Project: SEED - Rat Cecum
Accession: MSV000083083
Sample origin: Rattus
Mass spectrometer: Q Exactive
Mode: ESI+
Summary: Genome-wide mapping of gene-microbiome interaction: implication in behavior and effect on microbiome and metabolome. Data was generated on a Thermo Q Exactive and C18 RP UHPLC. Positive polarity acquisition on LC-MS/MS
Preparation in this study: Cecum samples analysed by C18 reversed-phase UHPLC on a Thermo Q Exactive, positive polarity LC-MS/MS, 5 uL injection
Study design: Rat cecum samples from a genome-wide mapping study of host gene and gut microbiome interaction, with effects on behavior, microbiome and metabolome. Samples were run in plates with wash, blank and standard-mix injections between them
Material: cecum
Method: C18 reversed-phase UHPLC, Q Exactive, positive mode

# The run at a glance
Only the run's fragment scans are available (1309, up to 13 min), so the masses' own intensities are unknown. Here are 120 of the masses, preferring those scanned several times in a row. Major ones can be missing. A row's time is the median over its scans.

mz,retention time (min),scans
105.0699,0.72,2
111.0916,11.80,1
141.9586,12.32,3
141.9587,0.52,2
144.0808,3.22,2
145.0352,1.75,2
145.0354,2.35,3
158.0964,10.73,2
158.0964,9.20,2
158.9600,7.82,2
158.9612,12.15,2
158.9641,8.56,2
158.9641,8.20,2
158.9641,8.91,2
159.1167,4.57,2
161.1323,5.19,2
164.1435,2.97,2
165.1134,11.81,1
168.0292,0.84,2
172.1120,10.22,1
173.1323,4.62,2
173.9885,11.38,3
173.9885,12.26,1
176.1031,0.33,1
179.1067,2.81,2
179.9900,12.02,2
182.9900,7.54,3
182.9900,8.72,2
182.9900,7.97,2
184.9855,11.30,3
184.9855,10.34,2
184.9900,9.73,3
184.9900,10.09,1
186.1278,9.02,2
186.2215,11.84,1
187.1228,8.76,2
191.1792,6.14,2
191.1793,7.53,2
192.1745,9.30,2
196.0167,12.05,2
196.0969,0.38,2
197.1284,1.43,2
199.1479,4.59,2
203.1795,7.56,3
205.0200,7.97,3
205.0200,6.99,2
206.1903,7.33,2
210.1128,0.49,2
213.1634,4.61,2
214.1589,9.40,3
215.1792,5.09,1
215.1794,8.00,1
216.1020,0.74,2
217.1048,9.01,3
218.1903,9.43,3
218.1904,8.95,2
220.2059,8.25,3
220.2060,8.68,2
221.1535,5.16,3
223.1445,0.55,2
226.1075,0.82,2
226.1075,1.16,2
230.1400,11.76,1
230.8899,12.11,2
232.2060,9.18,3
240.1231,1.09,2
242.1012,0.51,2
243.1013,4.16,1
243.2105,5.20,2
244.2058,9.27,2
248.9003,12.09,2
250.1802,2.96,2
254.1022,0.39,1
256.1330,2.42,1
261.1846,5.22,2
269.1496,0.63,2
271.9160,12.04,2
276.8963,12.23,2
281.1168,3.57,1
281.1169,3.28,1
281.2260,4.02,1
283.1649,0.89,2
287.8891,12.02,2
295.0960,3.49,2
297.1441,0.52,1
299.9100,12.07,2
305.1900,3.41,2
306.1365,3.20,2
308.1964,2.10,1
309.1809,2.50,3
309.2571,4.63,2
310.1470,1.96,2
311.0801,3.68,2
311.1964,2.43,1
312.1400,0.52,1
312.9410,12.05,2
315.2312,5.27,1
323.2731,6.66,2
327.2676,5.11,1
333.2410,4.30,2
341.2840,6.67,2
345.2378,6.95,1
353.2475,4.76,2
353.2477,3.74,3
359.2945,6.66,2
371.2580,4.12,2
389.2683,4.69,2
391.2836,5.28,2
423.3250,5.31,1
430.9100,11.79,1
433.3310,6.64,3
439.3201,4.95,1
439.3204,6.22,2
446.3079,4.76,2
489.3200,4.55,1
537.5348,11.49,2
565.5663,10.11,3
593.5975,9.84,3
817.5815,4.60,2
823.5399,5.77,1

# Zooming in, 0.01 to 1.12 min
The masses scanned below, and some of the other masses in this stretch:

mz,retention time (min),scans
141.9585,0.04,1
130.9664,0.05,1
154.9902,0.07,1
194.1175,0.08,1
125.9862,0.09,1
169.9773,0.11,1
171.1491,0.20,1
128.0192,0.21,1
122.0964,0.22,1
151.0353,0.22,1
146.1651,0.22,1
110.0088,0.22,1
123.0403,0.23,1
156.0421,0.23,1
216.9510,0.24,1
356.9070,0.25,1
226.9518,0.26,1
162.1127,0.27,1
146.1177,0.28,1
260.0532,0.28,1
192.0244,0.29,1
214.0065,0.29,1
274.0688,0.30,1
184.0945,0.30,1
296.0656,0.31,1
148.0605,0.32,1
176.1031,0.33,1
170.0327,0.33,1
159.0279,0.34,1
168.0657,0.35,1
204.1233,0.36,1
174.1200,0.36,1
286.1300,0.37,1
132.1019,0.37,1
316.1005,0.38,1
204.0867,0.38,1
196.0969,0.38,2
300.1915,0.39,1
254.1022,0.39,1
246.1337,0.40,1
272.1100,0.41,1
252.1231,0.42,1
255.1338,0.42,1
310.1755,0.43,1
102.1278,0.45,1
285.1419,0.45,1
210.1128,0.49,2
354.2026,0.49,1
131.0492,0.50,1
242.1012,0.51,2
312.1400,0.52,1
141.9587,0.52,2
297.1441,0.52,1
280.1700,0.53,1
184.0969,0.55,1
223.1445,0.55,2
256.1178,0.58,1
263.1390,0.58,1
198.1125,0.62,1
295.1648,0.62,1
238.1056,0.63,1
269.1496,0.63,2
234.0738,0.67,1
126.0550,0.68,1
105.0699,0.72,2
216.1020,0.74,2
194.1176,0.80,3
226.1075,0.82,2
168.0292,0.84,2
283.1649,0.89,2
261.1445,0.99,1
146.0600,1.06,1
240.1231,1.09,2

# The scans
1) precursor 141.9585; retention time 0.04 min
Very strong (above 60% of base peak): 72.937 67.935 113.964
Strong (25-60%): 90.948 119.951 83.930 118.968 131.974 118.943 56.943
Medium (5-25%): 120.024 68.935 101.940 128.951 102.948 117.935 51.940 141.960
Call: Likely inorganic or metal-containing ion. (p = 0.80)

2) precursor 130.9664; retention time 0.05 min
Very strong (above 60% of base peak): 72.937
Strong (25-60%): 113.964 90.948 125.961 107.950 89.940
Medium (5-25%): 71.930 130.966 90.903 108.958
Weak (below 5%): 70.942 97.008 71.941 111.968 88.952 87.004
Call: Likely inorganic or metal-containing ion. (p = 0.80)

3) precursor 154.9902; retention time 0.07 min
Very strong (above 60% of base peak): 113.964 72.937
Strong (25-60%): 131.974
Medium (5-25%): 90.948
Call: Likely inorganic or metal-containing ion. (p = 0.80)

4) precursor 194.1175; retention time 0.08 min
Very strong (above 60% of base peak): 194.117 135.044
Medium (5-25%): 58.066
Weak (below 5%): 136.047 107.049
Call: [M]+ of C11H16NO2; best candidate, uncertain: (4-carboxyphenyl)methyl-trimethylazanium, C[N+](C)(C)Cc1ccc(C(=O)O)cc1. (p = 0.58).
Peak assignments:
  194.117 = C11H16NO2+ (precursor)
  135.044 = C8H7O2+ (C3H9N lost)
  58.066 = C3H8N+ (C8H8O2 lost)
Chance of each structure for C11H16NO2 [M]+:
  58% (4-carboxyphenyl)methyl-trimethylazanium, C[N+](C)(C)Cc1ccc(C(=O)O)cc1
  6% (3-carboxyphenyl)methyl-trimethylazanium, C[N+](C)(C)Cc1cccc(C(=O)O)c1
  36% something else

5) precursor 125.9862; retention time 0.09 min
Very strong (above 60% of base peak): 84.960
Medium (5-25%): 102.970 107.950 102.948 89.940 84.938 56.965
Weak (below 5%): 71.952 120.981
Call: Likely inorganic or metal-containing ion. (p = 0.80)

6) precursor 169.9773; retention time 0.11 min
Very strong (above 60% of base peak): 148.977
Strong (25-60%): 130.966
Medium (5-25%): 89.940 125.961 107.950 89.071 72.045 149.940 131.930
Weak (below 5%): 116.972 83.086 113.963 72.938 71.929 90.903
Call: Likely inorganic or metal-containing ion. (p = 0.80)

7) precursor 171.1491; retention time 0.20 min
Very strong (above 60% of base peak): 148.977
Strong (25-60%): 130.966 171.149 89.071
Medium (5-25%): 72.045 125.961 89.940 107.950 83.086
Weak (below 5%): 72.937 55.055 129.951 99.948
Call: Best ion formula, uncertain: C9H19N2O+. Some main peaks are unassigned, so the spectrum may be mixed.

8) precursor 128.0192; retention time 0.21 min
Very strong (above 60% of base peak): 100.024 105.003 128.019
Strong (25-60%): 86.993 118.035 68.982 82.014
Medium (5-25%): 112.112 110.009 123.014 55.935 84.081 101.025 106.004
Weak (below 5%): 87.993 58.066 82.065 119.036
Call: Probably not a sample metabolite as such: magnesium adduct ion, MgC3H6NO3+. (p = 0.73)

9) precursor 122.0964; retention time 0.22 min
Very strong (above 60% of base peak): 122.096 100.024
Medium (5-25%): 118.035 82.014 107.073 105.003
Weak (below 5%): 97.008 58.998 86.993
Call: Best ion formula, uncertain: C8H12N+. Some main peaks are unassigned, so the spectrum may be mixed.

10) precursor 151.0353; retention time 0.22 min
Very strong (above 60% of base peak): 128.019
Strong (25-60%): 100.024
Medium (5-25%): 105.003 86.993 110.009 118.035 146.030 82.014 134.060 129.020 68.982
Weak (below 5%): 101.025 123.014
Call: Probably not a sample metabolite as such: magnesium adduct ion, MgC5H7N2O2+. (p = 0.79)

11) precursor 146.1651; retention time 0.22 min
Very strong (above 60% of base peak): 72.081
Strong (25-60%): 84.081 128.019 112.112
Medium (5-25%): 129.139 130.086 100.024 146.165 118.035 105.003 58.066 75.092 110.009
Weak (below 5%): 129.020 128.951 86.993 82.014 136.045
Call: [M+H]+ of C7H19N3: spermidine, NCCCCNCCCN.

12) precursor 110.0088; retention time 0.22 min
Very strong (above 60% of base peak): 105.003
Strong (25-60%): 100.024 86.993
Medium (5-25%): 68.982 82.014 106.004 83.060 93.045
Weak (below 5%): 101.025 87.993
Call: Probably not a sample metabolite as such: magnesium adduct ion, MgC3H4NO2+. (p = 0.96)

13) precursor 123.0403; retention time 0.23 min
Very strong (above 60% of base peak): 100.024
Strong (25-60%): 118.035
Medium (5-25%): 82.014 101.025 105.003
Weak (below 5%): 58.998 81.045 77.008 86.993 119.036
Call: Probably not a sample metabolite as such: magnesium adduct ion, MgC4H7N2O+. (p = 0.89)

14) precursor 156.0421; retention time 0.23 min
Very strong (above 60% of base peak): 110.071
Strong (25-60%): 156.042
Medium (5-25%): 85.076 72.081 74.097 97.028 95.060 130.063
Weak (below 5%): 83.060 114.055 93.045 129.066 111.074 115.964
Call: Likely inorganic or metal-containing ion. A better scan would help confirm this. (p = 0.78)

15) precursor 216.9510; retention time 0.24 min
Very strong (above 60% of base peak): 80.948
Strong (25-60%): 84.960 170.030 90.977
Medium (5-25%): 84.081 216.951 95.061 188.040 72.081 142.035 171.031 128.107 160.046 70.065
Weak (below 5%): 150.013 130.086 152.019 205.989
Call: No confident formula. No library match.

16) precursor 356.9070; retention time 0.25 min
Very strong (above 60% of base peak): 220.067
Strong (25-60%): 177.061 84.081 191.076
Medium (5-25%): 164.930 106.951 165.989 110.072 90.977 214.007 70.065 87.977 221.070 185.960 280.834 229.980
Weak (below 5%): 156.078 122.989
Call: Small ions: 84.081 C5H10N+, 70.065 C4H8N+. No confident formula. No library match.

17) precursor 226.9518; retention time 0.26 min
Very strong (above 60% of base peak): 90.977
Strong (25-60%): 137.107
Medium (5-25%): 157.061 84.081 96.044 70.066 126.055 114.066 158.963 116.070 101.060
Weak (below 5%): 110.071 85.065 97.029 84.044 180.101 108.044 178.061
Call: Likely salt cluster ion. (p = 0.97)

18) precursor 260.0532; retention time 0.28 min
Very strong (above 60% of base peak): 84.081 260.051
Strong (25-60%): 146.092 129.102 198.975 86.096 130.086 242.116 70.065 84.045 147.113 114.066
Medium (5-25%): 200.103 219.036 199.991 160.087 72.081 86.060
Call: Small ions: 86.060 C4H8NO+, 84.045 C4H6NO+, 72.081 C4H10N+, 70.065 C4H8N+. No confident formula. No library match.

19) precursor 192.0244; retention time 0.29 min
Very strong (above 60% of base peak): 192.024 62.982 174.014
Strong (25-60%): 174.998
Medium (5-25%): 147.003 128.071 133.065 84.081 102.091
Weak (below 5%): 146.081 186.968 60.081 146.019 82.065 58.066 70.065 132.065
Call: Neutral losses: NH3 to 174.998, H2O to 174.014, CH3NO to 147.003, C5H7NO3 to 62.982. No confident formula. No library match.

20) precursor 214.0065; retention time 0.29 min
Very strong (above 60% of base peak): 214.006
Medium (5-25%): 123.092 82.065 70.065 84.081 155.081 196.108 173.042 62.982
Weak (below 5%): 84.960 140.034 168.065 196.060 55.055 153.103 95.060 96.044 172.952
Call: No confident formula. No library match.

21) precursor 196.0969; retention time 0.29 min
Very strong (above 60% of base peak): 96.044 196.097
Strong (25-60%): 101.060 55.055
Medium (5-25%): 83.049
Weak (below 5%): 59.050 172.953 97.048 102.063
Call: The ion is C10H14NO3+. (p = 0.99).
Peak assignments:
  196.097 = C10H14NO3+ (precursor)
  101.060 = C5H9O2+ (C5H5NO lost)
  96.044 = C5H6NO+ (C5H8O2 lost)
  83.049 = C5H7O+ (C5H7NO2 lost)
  59.050 = C3H7O+ (C7H7NO2 lost)
  55.055 = C4H7+ (C6H7NO3 lost)
Chance of each structure for C10H13NO3 [M+H]+:
  14% 5-(4-oxo-1-pyridinyl)pentanoic acid, O=C(O)CCCCn1ccc(=O)cc1
  3% O=C([O-])CCCC[n+]1cccc(O)c1 (in silico)
  83% something else

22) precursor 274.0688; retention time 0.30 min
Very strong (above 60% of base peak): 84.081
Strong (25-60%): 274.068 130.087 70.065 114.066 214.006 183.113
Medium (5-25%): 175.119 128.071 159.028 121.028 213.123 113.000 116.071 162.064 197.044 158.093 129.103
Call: [M+K]+ of C9H17NO6; a weak lead is Methyl 2-acetamido-2-deoxy-glucopyranoside, COC1OC(CO)C(O)C(O)C1NC(C)=O or something close to it. Another ion of the same compound would help confirm this. (p = 0.50).
Peak assignments:
  274.068 = C9H17KNO6+ (precursor)
  130.087 = C6H12NO2+ (C3H5KO4 lost)
  128.071 = C6H10NO2+ (C3H7KO4 lost)
  121.028 = C7H5O2+
  113.000 = C3H6KO2+ (C6H11NO4 lost)
  84.081 = C5H10N+ (C4H7KO6 lost)
  70.065 = C4H8N+

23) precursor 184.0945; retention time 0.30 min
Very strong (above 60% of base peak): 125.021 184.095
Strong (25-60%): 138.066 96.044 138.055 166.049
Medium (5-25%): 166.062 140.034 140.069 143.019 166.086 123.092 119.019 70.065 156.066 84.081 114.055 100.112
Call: [M+Na]+ of C7H15NO3; best candidate, uncertain: Carnitine, C[N+](C)(C)CC(O)CC(=O)O.

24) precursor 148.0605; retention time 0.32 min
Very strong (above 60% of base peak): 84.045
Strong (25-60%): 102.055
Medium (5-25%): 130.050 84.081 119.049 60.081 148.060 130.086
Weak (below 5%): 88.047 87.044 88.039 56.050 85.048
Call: [M+H]+, C5H9NO4, NC(CCC(=O)O)C(=O)O, glutamic acid [level 2]. Class: Carboxylic acids and derivatives.
Peak assignments:
  148.060 = C5H10NO4+ (precursor)
  130.050 = C5H8NO3+ (H2O lost)
  102.055 = C4H8NO2+ (CH2O2 lost)
  84.045 = C4H6NO+ (CH2O2 + H2O lost)
  56.050 = C3H6N+ (C2H4O4 lost)

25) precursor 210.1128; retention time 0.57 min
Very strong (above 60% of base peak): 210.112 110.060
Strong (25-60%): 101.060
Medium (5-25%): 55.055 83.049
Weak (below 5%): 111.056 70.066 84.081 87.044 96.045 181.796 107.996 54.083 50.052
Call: The ion is C11H16NO3+. (p = 0.99).
Peak assignments:
  210.112 = C11H16NO3+ (precursor)
  110.060 = C6H8NO+ (C5H8O2 lost)
  101.060 = C5H9O2+ (C6H7NO lost)
  83.049 = C5H7O+ (C6H9NO2 lost)
  70.066 = C4H8N+ (C7H8O3 lost)
  55.055 = C4H7+ (C7H9NO3 lost)
Chance of each structure for C11H15NO3 [M+H]+:
  6% 5-(4-methyl-2-oxo-1-pyridinyl)pentanoic acid, Cc1ccn(CCCCC(=O)O)c(=O)c1
  4% 5-(3-methyl-2-oxo-1-pyridinyl)pentanoic acid, Cc1cccn(CCCCC(=O)O)c1=O
  90% something else

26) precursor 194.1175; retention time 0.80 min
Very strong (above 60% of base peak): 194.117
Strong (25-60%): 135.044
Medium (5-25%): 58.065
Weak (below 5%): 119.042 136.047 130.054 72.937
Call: The ion is C11H16NO2+. (p = 1.00).
Peak assignments:
  194.117 = C11H16NO2+ (precursor)
  135.044 = C8H7O2+ (C3H9N lost)
  58.065 = C3H8N+ (C8H8O2 lost)

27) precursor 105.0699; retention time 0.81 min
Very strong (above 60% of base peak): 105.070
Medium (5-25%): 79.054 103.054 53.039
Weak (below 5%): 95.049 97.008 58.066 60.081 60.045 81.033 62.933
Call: The ion is C8H9+. (p = 1.00).
Peak assignments:
  105.070 = C8H9+ (precursor)
  79.054 = C6H7+ (C2H2 lost)
  53.039 = C4H5+ (C4H4 lost)

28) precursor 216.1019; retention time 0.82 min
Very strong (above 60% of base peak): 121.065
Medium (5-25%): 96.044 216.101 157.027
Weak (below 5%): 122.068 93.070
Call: Likely formula C13H13NO2 ([M+H]+, ion C13H14NO2+). (p = 0.81).
Peak assignments:
  216.101 = C13H14NO2+ (precursor)
  121.065 = C8H9O+ (C5H5NO lost)
  96.044 = C5H6NO+ (C8H8O lost)

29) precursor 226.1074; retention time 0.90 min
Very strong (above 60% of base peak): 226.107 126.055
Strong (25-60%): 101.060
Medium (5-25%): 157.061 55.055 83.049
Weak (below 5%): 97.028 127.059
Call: Best ion formula, uncertain: C11H16NO4+. (p = 0.63).
Peak assignments:
  226.107 = C11H16NO4+ (precursor)
  126.055 = C6H8NO2+ (C5H8O2 lost)
  101.060 = C5H9O2+ (C6H7NO2 lost)
  83.049 = C5H7O+ (C6H9NO3 lost)
  55.055 = C4H7+ (C7H9NO4 lost)
Chance of each structure for C11H15NO4 [M+H]+:
  35% 5-(3-hydroxy-2-methyl-4-oxo-1-pyridinyl)pentanoic acid, Cc1c(O)c(=O)ccn1CCCCC(=O)O
  65% something else

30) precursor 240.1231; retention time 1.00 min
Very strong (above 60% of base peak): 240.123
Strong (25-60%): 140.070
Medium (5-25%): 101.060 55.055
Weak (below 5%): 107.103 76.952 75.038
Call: The ion is C12H18NO4+. (p = 0.99).
Peak assignments:
  240.123 = C12H18NO4+ (precursor)
  140.070 = C7H10NO2+ (C5H8O2 lost)
  101.060 = C5H9O2+ (C7H9NO2 lost)
  55.055 = C4H7+ (C8H11NO4 lost)
Chance of each structure for C12H17NO4 [M+H]+:
  17% CCc1c(O)c(=O)ccn1CCCCC(=O)O (in silico)
  83% something else

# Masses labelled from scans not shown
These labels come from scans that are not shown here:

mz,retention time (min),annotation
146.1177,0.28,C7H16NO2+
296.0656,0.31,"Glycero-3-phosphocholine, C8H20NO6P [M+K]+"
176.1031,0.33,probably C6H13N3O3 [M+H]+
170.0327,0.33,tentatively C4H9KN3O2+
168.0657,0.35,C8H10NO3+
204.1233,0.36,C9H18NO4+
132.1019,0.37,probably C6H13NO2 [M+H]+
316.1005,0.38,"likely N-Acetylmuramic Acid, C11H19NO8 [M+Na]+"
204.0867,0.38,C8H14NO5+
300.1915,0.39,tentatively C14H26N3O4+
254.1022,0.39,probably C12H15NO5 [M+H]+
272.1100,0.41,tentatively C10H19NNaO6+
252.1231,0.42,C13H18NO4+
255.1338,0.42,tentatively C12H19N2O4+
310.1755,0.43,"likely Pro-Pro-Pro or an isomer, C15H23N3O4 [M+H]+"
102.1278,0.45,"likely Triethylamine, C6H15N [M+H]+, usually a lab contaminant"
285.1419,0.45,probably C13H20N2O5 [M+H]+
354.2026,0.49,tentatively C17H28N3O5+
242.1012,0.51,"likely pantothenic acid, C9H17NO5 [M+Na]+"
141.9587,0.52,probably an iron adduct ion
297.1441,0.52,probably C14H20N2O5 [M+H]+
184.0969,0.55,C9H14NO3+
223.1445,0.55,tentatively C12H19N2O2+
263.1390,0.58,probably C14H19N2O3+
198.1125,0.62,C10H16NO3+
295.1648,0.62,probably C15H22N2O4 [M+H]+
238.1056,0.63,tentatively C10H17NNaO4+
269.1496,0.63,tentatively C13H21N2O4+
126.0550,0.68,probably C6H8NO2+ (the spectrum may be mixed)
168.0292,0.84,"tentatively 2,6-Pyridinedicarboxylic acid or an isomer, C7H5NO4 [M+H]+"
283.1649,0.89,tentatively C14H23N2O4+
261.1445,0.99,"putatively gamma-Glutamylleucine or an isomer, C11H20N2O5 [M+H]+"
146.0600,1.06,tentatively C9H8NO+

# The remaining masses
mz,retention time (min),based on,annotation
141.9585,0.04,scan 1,probably an inorganic or metal-containing ion
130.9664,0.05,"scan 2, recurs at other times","probably an inorganic or metal-containing ion (perhaps background, or a peak's tail)"
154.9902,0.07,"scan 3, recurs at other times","probably an inorganic or metal-containing ion (perhaps background, or a peak's tail)"
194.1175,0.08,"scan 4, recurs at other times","tentatively (4-carboxyphenyl)methyl-trimethylazanium, C11H16NO2 [M]+, usually a lab contaminant (perhaps background, or a peak's tail)"
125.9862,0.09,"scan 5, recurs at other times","probably an inorganic or metal-containing ion (perhaps background, or a peak's tail)"
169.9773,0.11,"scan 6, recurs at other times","probably an inorganic or metal-containing ion (perhaps background, or a peak's tail)"
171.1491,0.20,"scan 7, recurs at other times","tentatively C9H19N2O+ (the spectrum may be mixed) (perhaps background, or a peak's tail)"
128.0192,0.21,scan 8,probably a magnesium adduct ion
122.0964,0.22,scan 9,tentatively C8H12N+ (the spectrum may be mixed)
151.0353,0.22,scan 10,probably a magnesium adduct ion
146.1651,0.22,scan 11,"likely spermidine, C7H19N3 [M+H]+"
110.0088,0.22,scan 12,probably a magnesium adduct ion
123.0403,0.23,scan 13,probably a magnesium adduct ion
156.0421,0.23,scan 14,probably an inorganic or metal-containing ion
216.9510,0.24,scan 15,unlabelled
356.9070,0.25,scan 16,unlabelled
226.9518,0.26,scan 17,probably a salt cluster ion
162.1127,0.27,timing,probably [M+H]+ of the molecule that gives 184.0945 (tentatively Carnitine)
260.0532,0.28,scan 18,unlabelled
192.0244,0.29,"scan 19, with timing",probably [M+2Na-H]+ of the molecule that gives 148.0605 (putatively glutamic acid)
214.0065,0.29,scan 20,unlabelled
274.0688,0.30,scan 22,"tentatively Methyl 2-acetamido-2-deoxy-glucopyranoside or an isomer, C9H17NO6 [M+K]+"
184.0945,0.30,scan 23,"tentatively Carnitine, C7H15NO3 [M+Na]+"
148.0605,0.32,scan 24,"putatively glutamic acid, C5H9NO4 [M+H]+"
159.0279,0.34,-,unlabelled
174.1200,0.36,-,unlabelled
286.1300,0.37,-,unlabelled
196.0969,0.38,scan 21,C10H14NO3+
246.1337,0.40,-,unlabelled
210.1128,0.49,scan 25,C11H16NO3+
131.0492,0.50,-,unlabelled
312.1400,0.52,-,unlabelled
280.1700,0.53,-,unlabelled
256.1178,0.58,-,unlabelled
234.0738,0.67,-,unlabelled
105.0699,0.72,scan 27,C8H9+
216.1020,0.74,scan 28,probably C13H13NO2 [M+H]+
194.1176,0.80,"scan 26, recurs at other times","C11H16NO2+ (perhaps background, or a peak's tail)"
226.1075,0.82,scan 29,tentatively C11H16NO4+
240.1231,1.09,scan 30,C12H18NO4+

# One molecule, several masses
- At 0.30 min, 2 masses probably come from one molecule, tentatively Carnitine (C7H15NO3): 184.0945 [M+Na]+ and 162.1127 [M+H]+.
- At 0.32 min, 2 masses probably come from one molecule, putatively glutamic acid (C5H9NO4): 148.0605 [M+H]+ and 192.0244 [M+2Na-H]+.